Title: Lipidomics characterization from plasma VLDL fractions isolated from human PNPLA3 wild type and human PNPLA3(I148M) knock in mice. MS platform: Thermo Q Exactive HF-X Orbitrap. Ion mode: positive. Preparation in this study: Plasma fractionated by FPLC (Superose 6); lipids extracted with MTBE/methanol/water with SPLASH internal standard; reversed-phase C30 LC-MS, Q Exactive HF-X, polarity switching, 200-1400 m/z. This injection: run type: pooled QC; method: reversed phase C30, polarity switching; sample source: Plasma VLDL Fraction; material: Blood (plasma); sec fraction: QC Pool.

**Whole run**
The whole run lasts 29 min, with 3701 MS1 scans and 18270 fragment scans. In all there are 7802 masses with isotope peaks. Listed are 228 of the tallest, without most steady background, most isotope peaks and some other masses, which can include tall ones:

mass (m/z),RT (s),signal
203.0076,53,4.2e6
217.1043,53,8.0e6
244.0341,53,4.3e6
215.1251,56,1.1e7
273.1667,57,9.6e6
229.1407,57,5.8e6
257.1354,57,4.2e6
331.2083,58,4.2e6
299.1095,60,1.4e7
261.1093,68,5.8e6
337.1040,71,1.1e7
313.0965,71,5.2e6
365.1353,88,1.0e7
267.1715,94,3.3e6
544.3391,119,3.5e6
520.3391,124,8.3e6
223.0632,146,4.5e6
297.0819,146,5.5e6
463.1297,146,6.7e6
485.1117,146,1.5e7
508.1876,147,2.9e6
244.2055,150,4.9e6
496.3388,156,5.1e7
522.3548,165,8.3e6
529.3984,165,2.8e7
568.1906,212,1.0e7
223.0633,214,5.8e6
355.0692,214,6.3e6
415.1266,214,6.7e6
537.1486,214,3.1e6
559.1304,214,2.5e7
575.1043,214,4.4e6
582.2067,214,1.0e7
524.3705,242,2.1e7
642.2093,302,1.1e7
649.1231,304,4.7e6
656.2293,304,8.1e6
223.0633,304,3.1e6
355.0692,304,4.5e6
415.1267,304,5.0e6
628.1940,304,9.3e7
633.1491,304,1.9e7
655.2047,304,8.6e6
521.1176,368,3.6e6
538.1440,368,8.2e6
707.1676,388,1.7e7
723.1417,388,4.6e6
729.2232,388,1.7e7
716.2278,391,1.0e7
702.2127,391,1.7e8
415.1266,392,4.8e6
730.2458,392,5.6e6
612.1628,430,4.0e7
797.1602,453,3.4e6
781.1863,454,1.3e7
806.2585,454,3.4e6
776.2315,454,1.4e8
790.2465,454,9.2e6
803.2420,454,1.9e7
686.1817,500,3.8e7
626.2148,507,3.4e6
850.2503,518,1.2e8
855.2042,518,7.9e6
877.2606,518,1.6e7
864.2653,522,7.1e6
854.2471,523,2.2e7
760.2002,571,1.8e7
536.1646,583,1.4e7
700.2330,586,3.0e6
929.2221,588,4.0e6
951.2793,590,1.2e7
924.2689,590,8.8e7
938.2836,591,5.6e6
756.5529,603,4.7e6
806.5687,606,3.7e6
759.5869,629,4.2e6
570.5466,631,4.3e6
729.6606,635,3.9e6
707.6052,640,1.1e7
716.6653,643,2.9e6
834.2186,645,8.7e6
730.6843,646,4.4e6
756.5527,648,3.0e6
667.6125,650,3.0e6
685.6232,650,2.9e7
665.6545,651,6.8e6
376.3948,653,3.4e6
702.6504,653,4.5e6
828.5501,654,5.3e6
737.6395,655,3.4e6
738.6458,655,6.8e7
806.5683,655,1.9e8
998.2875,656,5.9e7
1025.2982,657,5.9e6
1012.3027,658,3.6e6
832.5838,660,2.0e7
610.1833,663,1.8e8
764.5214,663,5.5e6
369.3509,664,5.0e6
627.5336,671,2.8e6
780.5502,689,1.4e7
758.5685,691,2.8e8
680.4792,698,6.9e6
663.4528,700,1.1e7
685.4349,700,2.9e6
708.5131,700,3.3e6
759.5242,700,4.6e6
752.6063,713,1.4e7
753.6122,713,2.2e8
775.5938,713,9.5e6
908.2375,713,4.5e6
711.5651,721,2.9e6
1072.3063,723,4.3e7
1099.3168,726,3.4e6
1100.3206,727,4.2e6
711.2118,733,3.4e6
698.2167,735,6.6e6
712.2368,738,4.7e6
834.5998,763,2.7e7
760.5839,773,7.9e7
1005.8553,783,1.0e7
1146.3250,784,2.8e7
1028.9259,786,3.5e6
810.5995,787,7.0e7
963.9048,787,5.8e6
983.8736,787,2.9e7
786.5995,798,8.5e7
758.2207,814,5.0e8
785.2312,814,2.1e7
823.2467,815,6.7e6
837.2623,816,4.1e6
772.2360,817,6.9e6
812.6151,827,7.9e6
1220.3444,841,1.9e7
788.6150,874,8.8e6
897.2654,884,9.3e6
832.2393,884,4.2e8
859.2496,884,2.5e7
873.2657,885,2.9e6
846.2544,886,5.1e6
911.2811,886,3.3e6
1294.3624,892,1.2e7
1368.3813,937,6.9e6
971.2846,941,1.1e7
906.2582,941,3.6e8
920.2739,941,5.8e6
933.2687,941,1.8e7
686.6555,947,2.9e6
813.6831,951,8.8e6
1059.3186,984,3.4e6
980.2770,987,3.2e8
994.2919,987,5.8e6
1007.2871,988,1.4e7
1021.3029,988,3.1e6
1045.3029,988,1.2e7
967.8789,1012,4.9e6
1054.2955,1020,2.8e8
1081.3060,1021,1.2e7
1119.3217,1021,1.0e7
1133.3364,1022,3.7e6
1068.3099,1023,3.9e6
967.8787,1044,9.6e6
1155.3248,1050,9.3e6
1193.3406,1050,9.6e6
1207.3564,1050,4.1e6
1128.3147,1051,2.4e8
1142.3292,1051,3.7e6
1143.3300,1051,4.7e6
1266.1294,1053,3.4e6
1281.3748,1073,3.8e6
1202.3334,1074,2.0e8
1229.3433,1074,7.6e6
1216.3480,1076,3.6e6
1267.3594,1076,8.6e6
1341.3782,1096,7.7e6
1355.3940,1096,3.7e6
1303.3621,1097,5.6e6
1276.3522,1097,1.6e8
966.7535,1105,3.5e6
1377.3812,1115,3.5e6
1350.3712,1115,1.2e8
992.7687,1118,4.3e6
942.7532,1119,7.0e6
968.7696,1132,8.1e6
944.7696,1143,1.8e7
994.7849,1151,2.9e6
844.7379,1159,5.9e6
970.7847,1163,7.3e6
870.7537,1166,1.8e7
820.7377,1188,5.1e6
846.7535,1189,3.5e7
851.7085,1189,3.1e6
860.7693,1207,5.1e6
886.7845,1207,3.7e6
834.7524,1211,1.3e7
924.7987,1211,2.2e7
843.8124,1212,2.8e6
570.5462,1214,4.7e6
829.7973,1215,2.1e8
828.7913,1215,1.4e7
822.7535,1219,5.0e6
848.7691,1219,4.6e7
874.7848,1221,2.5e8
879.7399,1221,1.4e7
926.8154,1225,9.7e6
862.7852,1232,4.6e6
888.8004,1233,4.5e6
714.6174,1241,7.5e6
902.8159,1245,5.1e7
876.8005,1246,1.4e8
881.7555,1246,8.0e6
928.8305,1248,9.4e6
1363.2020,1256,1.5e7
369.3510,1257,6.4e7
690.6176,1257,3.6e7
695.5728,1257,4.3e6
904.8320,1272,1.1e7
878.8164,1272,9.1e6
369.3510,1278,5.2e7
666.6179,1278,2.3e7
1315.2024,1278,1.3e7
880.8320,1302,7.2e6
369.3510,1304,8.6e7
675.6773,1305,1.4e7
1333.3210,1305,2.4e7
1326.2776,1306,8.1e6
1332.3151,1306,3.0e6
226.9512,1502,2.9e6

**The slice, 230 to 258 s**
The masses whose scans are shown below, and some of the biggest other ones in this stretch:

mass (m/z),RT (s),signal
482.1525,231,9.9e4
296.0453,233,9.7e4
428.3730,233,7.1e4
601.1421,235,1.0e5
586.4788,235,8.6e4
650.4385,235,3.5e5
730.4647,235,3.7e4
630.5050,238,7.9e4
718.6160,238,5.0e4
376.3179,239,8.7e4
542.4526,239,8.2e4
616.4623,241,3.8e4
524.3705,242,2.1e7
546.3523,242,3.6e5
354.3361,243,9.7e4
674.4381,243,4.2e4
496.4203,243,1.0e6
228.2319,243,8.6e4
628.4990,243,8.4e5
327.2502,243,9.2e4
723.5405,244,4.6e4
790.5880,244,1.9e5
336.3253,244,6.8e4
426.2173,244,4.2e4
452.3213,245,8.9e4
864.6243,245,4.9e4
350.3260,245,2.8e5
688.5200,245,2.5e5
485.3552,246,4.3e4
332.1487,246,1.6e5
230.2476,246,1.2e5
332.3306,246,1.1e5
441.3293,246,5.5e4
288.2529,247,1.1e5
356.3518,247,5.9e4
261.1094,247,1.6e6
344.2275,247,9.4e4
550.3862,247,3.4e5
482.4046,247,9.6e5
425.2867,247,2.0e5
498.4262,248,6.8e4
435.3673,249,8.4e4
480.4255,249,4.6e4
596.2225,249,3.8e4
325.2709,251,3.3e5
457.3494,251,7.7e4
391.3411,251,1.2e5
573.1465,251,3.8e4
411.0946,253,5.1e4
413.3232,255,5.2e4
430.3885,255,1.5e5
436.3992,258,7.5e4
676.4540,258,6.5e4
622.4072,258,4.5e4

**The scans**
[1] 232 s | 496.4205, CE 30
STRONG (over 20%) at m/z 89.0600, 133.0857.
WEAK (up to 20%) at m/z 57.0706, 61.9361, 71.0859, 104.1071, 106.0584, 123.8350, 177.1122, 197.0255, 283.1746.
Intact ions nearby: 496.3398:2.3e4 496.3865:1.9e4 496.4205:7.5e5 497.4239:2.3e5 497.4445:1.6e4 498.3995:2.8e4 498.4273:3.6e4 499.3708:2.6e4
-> [M+NH4]+ of C26H54O7; a weak lead is 3,6,9,12,15,18-Hexaoxadotriacontan-1-ol, CCCCCCCCCCCCCCOCCOCCOCCOCCOCCOCCO or something close to it. Class: Organooxygen compounds.
Structure candidates for C26H54O7 [M+NH4]+, most likely first:
- 3,6,9,12,15,18-Hexaoxadotriacontan-1-ol, CCCCCCCCCCCCCCOCCOCCOCCOCCOCCOCCO (0.46)
- none of these (0.54)
Peak formulas, by exact mass:
- 283.1746 C12H27O7+
- 71.0859 C5H11+
- 57.0706 C4H9+

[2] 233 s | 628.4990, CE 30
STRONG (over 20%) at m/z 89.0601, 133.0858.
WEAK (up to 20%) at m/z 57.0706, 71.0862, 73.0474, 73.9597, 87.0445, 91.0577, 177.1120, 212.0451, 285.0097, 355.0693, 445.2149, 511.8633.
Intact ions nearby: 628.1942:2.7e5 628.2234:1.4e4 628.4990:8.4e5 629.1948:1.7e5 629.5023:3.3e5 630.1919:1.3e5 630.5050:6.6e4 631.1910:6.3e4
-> [M+NH4]+ of C32H66O10; a weak lead is CCCCCCCCCCCCCCOCCOCCOCCOCCOCCOCCOCCOCCOCCO or something close to it. Class: Organooxygen compounds.
Structure candidates for C32H66O10 [M+NH4]+, most likely first:
- CCCCCCCCCCCCCCOCCOCCOCCOCCOCCOCCOCCOCCOCCO (0.38)
- none of these (0.62)
Peak formulas, by exact mass:
- 177.1120 C8H17O4+
- 133.0858 C6H13O3+
- 89.0601 C4H9O2+
- 71.0862 C5H11+
- 57.0706 C4H9+

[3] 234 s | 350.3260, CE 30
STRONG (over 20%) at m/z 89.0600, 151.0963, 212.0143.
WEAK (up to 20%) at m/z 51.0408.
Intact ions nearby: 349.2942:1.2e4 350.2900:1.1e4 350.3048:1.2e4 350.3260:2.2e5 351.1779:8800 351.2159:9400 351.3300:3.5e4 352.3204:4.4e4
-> Tentative composition C19H44NO4+. Much of the strong signal is not assigned to this ion.

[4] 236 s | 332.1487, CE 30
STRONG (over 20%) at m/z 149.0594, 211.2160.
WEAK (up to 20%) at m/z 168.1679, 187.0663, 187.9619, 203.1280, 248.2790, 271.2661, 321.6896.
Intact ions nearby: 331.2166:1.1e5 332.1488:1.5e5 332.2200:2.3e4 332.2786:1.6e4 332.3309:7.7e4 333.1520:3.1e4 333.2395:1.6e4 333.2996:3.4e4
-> Tentative composition C18H22NO5+. This ion alone may not settle the call.

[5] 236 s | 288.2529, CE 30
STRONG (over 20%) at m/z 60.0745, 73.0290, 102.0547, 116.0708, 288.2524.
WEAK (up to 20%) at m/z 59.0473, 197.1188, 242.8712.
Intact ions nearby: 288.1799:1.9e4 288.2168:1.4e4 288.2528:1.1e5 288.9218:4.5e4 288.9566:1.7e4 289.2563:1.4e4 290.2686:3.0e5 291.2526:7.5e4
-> Composition C16H34NO3+; not identified further.
Peak formulas, by exact mass:
- 288.2524 C16H34NO3+ precursor
- 116.0708 C5H10NO2+
- 102.0547 C4H8NO2+
- 73.0290 C3H5O2+

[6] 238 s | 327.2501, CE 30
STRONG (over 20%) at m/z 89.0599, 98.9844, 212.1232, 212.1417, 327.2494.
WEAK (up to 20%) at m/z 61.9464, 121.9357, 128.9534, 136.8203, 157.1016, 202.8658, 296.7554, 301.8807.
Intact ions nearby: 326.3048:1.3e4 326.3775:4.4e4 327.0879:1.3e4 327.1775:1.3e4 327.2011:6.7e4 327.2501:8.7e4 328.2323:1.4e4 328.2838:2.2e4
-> Tentative composition C17H36NaO4+. This ion alone may not settle the call. The spectrum may be mixed.

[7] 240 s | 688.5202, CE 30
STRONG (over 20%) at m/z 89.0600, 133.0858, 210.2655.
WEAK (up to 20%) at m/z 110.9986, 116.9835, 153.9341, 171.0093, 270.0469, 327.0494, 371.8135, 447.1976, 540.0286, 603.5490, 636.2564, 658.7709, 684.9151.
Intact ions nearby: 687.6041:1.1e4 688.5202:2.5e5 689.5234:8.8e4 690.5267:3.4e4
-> Tentative composition C34H74NO12+.
Structure candidates for C34H70O12 [M+NH4]+, most likely first:
- CCCCCCCCCCCCOCCOCCOCCOCCOCCOCCOCCOCCOCCOCCOCCO (0.17)
- CCCCCCCOCCOCCOCCOCCOCCOCCOCCOCCOCCOCCOCCOCCCCC (0.03)
- CCCCCCCCCOCCOCCOCCOCCOCCOCCOCCOCCOCCOCCOCCOCCC (0.03)
- none of these (0.77)
Peak formulas, by exact mass:
- 133.0858 C6H13O3+
- 89.0600 C4H9O2+

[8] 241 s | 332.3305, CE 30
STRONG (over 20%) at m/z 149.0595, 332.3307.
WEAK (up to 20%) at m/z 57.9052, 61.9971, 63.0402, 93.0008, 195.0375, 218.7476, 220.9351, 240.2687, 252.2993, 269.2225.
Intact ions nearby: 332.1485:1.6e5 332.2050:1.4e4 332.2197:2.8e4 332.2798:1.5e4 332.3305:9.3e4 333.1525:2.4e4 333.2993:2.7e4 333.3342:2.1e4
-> Tentative composition C23H42N+. Much of the strong signal is not assigned to this ion. The spectrum may be mixed.

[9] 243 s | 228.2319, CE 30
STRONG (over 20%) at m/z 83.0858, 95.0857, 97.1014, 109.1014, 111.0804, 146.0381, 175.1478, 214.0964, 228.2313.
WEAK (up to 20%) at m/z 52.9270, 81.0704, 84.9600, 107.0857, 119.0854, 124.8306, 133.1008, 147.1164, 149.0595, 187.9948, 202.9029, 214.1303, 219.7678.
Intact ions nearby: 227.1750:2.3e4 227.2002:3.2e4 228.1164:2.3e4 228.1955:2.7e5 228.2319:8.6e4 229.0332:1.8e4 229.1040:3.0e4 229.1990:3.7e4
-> Tentative composition C14H30NO+. The spectrum may be mixed.

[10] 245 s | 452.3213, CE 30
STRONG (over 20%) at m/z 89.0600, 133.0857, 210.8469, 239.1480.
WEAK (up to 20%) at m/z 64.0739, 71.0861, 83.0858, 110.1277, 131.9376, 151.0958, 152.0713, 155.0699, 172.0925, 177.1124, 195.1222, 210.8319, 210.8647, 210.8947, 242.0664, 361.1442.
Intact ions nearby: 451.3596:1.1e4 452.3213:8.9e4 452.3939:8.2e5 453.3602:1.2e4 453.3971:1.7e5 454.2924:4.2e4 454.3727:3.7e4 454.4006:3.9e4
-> Tentative composition C22H46NO8+. The spectrum may be mixed.
Peak formulas, by exact mass:
- 195.1222 C8H19O5+
- 177.1124 C8H17O4+
- 155.0699 C8H11O3+
- 152.0713 C8H10NO2+
- 151.0958 C6H15O4+
- 133.0857 C6H13O3+
- 89.0600 C4H9O2+
- 83.0858 C6H11+
- 71.0861 C5H11+

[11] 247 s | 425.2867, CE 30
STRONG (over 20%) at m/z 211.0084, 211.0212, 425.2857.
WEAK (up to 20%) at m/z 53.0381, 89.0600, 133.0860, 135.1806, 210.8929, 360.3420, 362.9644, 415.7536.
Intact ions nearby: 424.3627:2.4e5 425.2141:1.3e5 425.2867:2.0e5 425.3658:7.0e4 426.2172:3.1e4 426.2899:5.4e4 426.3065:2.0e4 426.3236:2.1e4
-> Tentative composition C22H42NaO6+. This ion alone may not settle the call. The spectrum may be mixed.

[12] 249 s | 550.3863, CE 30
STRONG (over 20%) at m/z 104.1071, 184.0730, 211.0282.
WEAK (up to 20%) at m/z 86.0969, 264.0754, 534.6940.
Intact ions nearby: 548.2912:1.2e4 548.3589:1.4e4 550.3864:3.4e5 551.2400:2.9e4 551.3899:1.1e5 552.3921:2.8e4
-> Level 3: LPC 20:1 | C28H56NO7P | [M+H]+. Double-bond position and branching are not determined.
Peak formulas, by exact mass:
- 184.0730 C5H15NO4P+
- 104.1071 C5H14NO+
- 86.0969 C5H12N+

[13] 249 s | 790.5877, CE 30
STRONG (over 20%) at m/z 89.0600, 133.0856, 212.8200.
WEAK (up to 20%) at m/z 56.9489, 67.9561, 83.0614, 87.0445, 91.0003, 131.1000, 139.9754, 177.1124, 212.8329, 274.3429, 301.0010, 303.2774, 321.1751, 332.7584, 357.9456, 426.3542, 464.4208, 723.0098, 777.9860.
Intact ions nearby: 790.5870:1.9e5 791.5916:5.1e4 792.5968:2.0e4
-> Tentative composition C39H84NO14+. The call may need more than this one scan.
Structure candidates for C39H80O14 [M+NH4]+, most likely first:
- CCCCCCCCCCCCCOCCOCCOCCOCCOCCOCCOCCOCCOCCOCCOCCOCCOCCO (0.17)
- CC(C)CCCCCCCCCCOCCOCCOCCOCCOCCOCCOCCOCCOCCOCCOCCOCCOCCO (0.03)
- none of these (0.80)
Peak formulas, by exact mass:
- 177.1124 C8H17O4+
- 133.0856 C6H13O3+
- 89.0600 C4H9O2+
- 87.0445 C4H7O2+

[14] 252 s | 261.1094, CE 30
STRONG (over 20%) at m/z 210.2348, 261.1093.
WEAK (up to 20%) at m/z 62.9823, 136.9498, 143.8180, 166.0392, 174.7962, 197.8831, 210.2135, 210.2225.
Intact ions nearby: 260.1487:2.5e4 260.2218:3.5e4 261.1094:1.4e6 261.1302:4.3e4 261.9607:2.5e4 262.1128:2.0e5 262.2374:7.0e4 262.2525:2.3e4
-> Tentative composition C13H18NaO4+. This ion alone may not settle the call.

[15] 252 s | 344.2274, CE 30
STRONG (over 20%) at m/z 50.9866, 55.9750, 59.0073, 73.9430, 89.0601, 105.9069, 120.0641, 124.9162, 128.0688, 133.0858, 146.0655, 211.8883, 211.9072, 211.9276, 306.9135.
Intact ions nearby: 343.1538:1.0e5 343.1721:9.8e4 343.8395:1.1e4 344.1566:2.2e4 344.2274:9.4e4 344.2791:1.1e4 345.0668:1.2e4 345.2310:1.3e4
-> [M+NH4]+ of C14H30O8, probably heptaethylene glycol, OCCOCCOCCOCCOCCOCCOCCO. Much of the strong signal is not assigned to this ion.

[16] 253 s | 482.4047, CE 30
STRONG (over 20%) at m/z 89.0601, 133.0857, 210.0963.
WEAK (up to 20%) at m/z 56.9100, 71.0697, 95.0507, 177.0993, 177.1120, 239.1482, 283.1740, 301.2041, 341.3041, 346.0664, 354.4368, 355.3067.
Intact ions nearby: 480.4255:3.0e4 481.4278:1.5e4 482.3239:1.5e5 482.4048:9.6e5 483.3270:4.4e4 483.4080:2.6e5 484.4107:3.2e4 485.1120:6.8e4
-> Tentative composition C25H56NO7+. The call may need more than this one scan.
Structure candidates for C25H52O7 [M+NH4]+, most likely first:
- CCCCCCCCCCCCCOCCOCCOCCOCCOCCOCCO (0.18)
- CCCCCCCCCCCC(C)OCCOCCOCCOCCOCCOCCO (in silico) (0.04)
- none of these (0.78)
Peak formulas, by exact mass:
- 239.1482 C10H23O6+

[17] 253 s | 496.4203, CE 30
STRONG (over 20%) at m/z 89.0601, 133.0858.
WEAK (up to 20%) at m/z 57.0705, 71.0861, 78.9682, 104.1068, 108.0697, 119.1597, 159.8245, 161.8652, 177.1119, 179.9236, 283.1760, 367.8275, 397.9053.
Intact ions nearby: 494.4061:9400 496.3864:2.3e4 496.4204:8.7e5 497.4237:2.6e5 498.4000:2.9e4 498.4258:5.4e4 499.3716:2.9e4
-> [M+NH4]+ of C26H54O7; a weak lead is 3,6,9,12,15,18-Hexaoxadotriacontan-1-ol, CCCCCCCCCCCCCCOCCOCCOCCOCCOCCOCCO or something close to it. Class: Organooxygen compounds.
Structure candidates for C26H54O7 [M+NH4]+, most likely first:
- 3,6,9,12,15,18-Hexaoxadotriacontan-1-ol, CCCCCCCCCCCCCCOCCOCCOCCOCCOCCOCCO (0.45)
- none of these (0.55)
Peak formulas, by exact mass:
- 283.1760 C12H27O7+
- 71.0861 C5H11+
- 57.0705 C4H9+

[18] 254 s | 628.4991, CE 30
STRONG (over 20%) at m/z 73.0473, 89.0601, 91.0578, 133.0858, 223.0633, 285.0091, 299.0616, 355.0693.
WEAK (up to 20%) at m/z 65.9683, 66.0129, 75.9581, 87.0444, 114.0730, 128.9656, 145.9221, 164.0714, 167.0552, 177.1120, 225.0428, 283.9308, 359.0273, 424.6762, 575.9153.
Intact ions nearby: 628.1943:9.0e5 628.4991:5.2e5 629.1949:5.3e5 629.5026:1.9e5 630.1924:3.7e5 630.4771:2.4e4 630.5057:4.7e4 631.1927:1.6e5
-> Likely siloxane background ion. The spectrum may be mixed.

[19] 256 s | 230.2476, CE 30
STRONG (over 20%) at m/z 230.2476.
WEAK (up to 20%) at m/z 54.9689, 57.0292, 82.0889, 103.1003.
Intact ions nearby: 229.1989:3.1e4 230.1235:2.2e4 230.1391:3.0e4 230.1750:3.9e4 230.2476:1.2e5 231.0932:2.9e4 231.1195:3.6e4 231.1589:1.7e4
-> Tentative composition C14H32NO+.

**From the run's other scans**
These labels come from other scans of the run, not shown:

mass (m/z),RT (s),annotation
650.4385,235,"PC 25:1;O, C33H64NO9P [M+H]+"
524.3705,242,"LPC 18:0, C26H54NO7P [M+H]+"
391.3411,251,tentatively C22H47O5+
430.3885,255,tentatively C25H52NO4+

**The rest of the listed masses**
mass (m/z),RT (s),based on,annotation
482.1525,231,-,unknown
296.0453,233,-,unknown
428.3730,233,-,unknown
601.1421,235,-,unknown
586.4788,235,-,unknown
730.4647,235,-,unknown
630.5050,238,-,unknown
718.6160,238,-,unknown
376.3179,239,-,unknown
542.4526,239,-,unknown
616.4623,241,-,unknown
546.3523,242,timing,probably [M+Na]+ of the molecule that gives 524.3705 (LPC 18:0)
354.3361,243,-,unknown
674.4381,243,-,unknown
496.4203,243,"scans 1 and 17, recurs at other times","tentatively 3,6,9,12,15,18-Hexaoxadotriacontan-1-ol or an isomer, C26H54O7 [M+NH4]+, usually a lab contaminant (perhaps background, or a peak's tail)"
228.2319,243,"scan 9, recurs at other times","tentatively C14H30NO+ (the spectrum may be mixed) (perhaps background, or a peak's tail)"
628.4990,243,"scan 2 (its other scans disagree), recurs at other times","tentatively CCCCCCCCCCCCCCOCCOCCOCCOCCOCCOCCOCCOCCOCCO or an isomer, C32H66O10 [M+NH4]+, usually a lab contaminant (perhaps background, or a peak's tail)"
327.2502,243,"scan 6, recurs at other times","tentatively C17H36NaO4+ (the spectrum may be mixed) (perhaps background, or a peak's tail)"
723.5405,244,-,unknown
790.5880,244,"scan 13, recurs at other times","tentatively C39H84NO14+ (perhaps background, or a peak's tail)"
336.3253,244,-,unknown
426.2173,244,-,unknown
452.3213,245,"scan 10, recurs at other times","tentatively C22H46NO8+ (the spectrum may be mixed) (perhaps background, or a peak's tail)"
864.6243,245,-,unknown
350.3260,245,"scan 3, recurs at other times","tentatively C19H44NO4+ (the spectrum may be mixed) (perhaps background, or a peak's tail)"
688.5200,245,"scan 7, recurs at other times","tentatively C34H74NO12+ (perhaps background, or a peak's tail)"
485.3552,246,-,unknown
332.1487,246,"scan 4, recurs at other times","tentatively C18H22NO5+ (perhaps background, or a peak's tail)"
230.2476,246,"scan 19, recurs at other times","tentatively C14H32NO+ (perhaps background, or a peak's tail)"
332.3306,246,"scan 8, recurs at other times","tentatively C23H42N+ (the spectrum may be mixed) (perhaps background, or a peak's tail)"
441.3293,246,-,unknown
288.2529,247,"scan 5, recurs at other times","C16H34NO3+ (perhaps background, or a peak's tail)"
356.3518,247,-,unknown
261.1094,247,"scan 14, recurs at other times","tentatively C13H18NaO4+ (perhaps background, or a peak's tail)"
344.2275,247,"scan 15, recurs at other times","likely heptaethylene glycol, C14H30O8 [M+NH4]+ (the spectrum may be mixed), usually a lab contaminant (perhaps background, or a peak's tail)"
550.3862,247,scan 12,"LPC 20:1, C28H56NO7P [M+H]+"
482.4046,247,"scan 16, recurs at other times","tentatively C25H56NO7+ (perhaps background, or a peak's tail)"
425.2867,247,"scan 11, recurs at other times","tentatively C22H42NaO6+ (the spectrum may be mixed) (perhaps background, or a peak's tail)"
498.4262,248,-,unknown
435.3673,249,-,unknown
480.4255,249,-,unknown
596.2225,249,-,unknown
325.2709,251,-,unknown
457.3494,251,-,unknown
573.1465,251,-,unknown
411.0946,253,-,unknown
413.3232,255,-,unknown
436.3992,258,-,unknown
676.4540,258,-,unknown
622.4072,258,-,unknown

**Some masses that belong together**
- At 242 s, 2 masses probably come from one molecule, LPC 18:0 (C26H54NO7P): 524.3705 [M+H]+ and 546.3523 [M+Na]+.